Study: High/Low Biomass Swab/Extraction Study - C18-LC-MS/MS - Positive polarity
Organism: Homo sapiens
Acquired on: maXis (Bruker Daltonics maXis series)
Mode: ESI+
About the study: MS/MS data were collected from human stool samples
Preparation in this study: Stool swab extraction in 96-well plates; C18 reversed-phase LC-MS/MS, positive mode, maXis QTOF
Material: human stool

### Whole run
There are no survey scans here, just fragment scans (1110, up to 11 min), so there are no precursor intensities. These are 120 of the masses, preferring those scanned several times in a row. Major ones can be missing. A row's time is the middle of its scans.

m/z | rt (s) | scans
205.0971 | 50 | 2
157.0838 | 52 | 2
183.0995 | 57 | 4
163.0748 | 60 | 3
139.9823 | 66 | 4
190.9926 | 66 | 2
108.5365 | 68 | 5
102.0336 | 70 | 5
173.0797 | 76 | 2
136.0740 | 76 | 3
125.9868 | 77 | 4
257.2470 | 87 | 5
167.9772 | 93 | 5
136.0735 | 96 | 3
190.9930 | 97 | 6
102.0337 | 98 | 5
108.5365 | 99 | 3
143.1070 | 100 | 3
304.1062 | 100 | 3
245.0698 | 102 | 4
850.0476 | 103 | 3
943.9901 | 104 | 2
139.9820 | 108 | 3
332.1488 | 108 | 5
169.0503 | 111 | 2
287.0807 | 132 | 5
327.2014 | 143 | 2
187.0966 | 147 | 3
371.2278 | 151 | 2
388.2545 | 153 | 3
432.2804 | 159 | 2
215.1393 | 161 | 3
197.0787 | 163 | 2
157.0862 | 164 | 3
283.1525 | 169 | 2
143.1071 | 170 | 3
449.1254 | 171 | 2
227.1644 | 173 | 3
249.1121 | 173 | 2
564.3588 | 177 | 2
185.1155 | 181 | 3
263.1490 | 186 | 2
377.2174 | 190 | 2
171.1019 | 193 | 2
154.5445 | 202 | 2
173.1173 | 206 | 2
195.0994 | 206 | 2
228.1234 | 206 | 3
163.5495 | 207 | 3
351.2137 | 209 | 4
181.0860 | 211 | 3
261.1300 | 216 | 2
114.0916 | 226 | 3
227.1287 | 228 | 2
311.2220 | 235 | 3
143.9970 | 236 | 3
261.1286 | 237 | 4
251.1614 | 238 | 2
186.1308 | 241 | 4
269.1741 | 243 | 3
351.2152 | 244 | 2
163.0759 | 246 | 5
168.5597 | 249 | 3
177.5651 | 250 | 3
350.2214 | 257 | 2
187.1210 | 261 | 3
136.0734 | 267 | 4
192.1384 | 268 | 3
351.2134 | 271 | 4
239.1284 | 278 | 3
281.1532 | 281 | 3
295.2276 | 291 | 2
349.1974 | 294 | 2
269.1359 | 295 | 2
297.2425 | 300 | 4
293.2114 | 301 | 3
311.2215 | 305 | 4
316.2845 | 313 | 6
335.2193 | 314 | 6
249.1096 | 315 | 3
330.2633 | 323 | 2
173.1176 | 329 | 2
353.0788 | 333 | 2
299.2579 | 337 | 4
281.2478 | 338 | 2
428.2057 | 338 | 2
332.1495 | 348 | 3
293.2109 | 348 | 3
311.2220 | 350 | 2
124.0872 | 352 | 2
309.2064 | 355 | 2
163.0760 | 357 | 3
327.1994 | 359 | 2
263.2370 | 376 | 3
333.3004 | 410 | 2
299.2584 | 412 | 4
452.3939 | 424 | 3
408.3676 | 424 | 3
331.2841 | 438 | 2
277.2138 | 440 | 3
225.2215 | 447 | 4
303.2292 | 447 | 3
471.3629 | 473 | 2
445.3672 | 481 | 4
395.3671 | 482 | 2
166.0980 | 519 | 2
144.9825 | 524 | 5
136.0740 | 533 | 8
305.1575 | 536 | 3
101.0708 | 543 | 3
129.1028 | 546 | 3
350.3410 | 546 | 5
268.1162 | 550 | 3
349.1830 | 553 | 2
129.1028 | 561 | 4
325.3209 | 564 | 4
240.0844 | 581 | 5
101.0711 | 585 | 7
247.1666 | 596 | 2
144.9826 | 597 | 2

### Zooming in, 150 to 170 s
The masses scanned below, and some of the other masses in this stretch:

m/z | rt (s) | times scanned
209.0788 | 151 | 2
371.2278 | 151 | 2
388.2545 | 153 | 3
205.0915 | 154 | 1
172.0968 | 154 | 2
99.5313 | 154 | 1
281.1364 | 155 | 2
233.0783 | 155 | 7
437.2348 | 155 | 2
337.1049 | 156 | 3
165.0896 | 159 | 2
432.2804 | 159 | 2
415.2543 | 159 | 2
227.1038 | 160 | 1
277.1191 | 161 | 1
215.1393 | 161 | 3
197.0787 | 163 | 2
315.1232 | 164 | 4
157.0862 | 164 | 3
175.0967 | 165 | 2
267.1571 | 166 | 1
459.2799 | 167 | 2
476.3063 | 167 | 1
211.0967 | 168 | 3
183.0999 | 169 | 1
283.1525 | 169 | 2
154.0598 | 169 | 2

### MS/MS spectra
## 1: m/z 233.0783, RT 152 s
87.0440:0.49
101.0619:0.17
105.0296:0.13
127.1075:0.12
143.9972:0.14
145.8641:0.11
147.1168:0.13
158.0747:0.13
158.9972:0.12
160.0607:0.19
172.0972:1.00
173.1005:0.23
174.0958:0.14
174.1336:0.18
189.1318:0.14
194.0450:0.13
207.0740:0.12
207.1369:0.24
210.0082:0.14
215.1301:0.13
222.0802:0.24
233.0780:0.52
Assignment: Ion formula probably C11H14NaO4+. Another ion of the same compound would help confirm this. Much of the strong signal is not assigned to this ion.

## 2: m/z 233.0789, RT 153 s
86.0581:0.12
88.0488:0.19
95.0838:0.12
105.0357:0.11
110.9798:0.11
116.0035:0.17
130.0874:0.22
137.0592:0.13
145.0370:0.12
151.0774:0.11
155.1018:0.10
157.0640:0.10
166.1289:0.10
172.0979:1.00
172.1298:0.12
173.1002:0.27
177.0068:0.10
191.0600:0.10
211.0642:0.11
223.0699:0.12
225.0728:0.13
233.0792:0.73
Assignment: Ion formula probably C11H14NaO4+. Another ion of the same compound would help confirm this. Much of the strong signal is not assigned to this ion.

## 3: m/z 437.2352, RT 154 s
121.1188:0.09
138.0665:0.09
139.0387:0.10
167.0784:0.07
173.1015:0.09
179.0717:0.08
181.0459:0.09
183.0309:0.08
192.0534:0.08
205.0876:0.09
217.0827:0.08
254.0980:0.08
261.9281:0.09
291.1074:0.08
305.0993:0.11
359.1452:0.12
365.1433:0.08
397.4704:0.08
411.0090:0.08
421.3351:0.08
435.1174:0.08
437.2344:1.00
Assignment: Ion formula probably C18H38NaO10+. Another ion of the same compound would help confirm this.

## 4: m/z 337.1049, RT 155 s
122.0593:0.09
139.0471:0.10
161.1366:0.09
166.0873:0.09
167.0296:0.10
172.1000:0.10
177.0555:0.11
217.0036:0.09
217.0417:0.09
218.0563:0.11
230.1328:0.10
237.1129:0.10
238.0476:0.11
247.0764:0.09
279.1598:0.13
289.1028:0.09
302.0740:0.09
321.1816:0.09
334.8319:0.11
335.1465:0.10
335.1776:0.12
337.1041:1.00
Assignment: Ion formula probably C18H18NaO5+. Another ion of the same compound would help confirm this.

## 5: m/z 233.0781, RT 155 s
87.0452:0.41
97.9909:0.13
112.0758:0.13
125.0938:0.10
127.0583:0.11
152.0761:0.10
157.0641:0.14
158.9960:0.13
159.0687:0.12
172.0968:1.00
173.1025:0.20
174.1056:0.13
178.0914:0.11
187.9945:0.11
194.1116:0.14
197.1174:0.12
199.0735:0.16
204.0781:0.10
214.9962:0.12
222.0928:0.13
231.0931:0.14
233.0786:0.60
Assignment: Ion formula probably C11H14NaO4+. Another ion of the same compound would help confirm this. Much of the strong signal is not assigned to this ion.

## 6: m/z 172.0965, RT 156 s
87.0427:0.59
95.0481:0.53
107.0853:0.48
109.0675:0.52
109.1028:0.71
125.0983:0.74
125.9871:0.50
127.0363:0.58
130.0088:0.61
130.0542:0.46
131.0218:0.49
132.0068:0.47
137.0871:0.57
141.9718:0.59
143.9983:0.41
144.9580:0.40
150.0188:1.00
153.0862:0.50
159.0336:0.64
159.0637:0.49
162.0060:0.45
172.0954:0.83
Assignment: Ion formula probably C8H14NO3+. A better scan would help confirm this. Much of the strong signal is not assigned to this ion.

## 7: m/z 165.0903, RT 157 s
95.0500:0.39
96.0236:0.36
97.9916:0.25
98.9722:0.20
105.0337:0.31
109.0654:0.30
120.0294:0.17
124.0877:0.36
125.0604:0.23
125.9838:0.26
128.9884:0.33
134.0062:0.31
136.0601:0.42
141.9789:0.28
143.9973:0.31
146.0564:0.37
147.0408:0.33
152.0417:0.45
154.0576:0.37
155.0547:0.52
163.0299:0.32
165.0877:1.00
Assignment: Ion formula probably C8H14NaO2+. Another ion of the same compound would help confirm this. Much of the strong signal is not assigned to this ion.

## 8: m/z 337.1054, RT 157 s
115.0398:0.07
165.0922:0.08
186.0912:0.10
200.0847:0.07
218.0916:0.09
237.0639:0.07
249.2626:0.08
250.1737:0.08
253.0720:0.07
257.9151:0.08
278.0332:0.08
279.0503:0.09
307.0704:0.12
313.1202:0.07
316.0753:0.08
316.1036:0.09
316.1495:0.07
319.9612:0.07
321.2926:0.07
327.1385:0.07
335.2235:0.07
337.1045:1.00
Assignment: Ion formula probably C18H18NaO5+. Another ion of the same compound would help confirm this.

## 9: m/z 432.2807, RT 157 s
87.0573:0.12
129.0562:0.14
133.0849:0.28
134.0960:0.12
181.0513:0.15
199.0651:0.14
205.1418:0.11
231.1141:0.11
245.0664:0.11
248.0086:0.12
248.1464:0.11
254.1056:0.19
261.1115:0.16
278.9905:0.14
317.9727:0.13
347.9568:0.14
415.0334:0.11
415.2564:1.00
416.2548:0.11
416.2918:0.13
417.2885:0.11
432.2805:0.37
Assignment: The ion is C18H42NO10+. A better scan would help confirm this.

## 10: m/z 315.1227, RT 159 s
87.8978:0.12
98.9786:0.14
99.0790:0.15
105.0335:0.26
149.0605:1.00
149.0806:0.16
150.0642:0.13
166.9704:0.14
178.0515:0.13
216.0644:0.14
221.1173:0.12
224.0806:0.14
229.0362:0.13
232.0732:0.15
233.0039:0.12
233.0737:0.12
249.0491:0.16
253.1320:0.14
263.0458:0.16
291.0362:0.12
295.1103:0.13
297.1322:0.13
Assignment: Ion formula probably C18H19O5+. A better scan would help confirm this. Much of the strong signal is not assigned to this ion.

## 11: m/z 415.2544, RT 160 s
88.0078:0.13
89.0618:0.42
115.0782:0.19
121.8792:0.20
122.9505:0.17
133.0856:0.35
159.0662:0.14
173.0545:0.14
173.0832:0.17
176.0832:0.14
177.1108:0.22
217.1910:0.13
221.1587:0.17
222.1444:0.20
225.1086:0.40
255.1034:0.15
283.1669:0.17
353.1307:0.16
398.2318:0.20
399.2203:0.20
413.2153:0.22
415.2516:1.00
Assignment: The ion is C18H39O10+. A better scan would help confirm this. Much of the strong signal is not assigned to this ion.

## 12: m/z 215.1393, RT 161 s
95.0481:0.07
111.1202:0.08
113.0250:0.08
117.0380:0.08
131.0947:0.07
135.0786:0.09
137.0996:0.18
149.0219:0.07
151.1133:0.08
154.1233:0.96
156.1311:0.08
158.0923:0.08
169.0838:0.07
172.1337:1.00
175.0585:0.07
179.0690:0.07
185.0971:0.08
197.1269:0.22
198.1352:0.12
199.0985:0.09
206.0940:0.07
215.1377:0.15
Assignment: Ion formula probably C10H19N2O3+.
Peak formulas, by exact mass:
- 95.0481 C6H7O+
- 154.1233 C9H16NO+ (CH3NO2 lost)
- 172.1337 C9H18NO2+ (HNCO lost)
- 197.1269 C10H17N2O2+ (H2O lost)
- 215.1377 C10H19N2O3+ (precursor)

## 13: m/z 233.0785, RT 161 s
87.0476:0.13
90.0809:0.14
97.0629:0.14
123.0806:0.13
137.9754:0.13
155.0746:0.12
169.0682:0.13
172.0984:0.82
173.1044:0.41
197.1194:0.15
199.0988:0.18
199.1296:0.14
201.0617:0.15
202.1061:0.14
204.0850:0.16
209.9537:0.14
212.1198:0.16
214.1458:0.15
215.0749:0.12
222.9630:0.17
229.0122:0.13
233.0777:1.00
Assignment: Ion formula probably C11H14NaO4+. Another ion of the same compound would help confirm this. Much of the strong signal is not assigned to this ion.

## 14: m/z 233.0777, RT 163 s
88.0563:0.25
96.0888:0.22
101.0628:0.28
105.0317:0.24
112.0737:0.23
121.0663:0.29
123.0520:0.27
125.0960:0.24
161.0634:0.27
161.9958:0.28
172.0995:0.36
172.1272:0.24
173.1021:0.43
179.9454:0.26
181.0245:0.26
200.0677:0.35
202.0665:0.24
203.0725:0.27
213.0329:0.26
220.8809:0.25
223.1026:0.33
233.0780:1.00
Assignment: Ion formula probably C11H14NaO4+. Another ion of the same compound would help confirm this. Much of the strong signal is not assigned to this ion.

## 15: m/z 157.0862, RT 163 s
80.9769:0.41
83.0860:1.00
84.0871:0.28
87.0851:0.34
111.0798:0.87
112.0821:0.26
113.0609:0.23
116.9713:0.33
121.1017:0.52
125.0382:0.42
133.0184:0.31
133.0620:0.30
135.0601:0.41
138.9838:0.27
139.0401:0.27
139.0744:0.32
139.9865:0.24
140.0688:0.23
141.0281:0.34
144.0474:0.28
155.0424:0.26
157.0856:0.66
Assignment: The ion is C8H13O3+. Much of the strong signal is not assigned to this ion.

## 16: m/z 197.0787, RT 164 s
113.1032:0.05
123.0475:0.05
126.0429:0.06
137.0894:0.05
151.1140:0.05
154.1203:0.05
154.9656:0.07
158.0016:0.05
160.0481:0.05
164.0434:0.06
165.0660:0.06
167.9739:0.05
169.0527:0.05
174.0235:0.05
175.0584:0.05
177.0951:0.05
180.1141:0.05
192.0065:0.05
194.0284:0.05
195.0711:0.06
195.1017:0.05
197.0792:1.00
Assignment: The ion is C8H14NaO4+. Another ion of the same compound would help confirm this.

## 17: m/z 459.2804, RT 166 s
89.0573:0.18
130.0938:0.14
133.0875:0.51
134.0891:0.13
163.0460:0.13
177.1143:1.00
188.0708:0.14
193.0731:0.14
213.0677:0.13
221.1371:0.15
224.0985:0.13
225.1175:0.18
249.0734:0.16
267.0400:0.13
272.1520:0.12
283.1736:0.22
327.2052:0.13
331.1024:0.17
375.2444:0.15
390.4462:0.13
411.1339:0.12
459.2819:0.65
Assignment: The ion is C20H43O11+. A better scan would help confirm this. Much of the strong signal is not assigned to this ion.

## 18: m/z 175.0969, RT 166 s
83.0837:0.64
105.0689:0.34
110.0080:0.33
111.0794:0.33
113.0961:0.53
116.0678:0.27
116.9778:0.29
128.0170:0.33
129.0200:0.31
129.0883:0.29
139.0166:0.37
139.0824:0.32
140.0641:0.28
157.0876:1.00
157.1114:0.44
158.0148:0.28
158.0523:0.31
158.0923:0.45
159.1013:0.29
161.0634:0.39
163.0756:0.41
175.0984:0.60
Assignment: C8H15O4+; most likely C8H14O4 as [M+H]+. No structure assigned. Much of the strong signal is not assigned to this ion.

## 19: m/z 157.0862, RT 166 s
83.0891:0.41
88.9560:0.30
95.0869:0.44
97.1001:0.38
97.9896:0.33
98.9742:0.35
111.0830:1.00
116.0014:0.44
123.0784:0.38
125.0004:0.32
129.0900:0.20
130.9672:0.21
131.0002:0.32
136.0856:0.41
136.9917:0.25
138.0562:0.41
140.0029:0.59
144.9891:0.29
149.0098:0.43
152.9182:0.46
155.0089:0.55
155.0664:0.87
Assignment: The ion is C8H13O3+. A better scan would help confirm this. Much of the strong signal is not assigned to this ion.

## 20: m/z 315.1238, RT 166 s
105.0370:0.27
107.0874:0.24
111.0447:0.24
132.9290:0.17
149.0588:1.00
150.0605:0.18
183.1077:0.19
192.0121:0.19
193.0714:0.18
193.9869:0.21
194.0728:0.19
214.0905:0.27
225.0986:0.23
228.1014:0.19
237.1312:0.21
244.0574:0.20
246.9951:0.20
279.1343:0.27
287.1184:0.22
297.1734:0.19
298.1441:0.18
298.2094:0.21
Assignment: Ion formula probably C18H19O5+. Much of the strong signal is not assigned to this ion.

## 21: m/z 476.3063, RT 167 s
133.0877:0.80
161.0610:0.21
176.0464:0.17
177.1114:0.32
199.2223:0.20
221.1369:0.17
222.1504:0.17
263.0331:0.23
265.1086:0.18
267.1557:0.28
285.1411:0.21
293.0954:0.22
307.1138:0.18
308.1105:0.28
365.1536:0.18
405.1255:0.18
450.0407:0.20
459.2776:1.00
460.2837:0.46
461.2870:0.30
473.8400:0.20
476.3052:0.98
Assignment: Ion formula probably C20H46NO11+.

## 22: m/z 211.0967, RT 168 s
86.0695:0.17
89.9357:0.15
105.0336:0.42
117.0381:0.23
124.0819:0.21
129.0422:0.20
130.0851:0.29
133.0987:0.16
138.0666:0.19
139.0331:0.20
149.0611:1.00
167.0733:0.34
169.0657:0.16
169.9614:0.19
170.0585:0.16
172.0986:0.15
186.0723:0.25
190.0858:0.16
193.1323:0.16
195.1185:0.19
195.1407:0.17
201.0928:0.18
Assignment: Ion formula probably C11H15O4+. Much of the strong signal is not assigned to this ion.

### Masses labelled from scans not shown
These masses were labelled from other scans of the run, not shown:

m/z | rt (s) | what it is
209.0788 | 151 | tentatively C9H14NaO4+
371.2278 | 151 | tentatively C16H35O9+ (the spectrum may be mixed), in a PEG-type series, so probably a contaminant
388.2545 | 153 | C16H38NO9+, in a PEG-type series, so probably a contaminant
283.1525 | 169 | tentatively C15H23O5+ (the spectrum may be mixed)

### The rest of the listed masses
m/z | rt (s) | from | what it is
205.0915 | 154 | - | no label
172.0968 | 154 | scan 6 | tentatively C8H14NO3+ (the spectrum may be mixed)
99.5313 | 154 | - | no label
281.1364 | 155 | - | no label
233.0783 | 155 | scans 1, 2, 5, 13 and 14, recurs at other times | tentatively C11H14NaO4+ (the spectrum may be mixed) (perhaps background, or a peak's tail)
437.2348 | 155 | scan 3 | tentatively C18H38NaO10+
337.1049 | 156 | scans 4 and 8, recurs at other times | tentatively C18H18NaO5+ (perhaps background, or a peak's tail)
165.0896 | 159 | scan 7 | tentatively C8H14NaO2+ (the spectrum may be mixed)
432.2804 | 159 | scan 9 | probably C18H42NO10+, in a PEG-type series, so probably a contaminant
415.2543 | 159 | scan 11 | probably C18H39O10+ (the spectrum may be mixed), in a PEG-type series, so probably a contaminant
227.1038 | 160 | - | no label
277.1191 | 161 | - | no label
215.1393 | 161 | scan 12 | tentatively C10H19N2O3+
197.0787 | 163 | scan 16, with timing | probably [M+Na]+ of the molecule that gives 175.0967 (C8H14O4)
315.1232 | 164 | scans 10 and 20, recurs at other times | tentatively C18H19O5+ (the spectrum may be mixed) (perhaps background, or a peak's tail)
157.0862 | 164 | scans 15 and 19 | probably C8H13O3+ (the spectrum may be mixed)
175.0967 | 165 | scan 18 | probably C8H14O4 [M+H]+ (the spectrum may be mixed)
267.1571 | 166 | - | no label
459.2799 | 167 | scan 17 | probably C20H43O11+ (the spectrum may be mixed), in a PEG-type series, so probably a contaminant
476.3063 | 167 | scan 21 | tentatively C20H46NO11+, in a PEG-type series, so probably a contaminant
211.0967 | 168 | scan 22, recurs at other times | tentatively C11H15O4+ (the spectrum may be mixed) (perhaps background, or a peak's tail)
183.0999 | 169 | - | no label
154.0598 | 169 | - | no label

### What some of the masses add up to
- At 165 s, 2 masses probably come from one molecule, C8H14O4: 175.0967 [M+H]+ and 197.0787 [M+Na]+.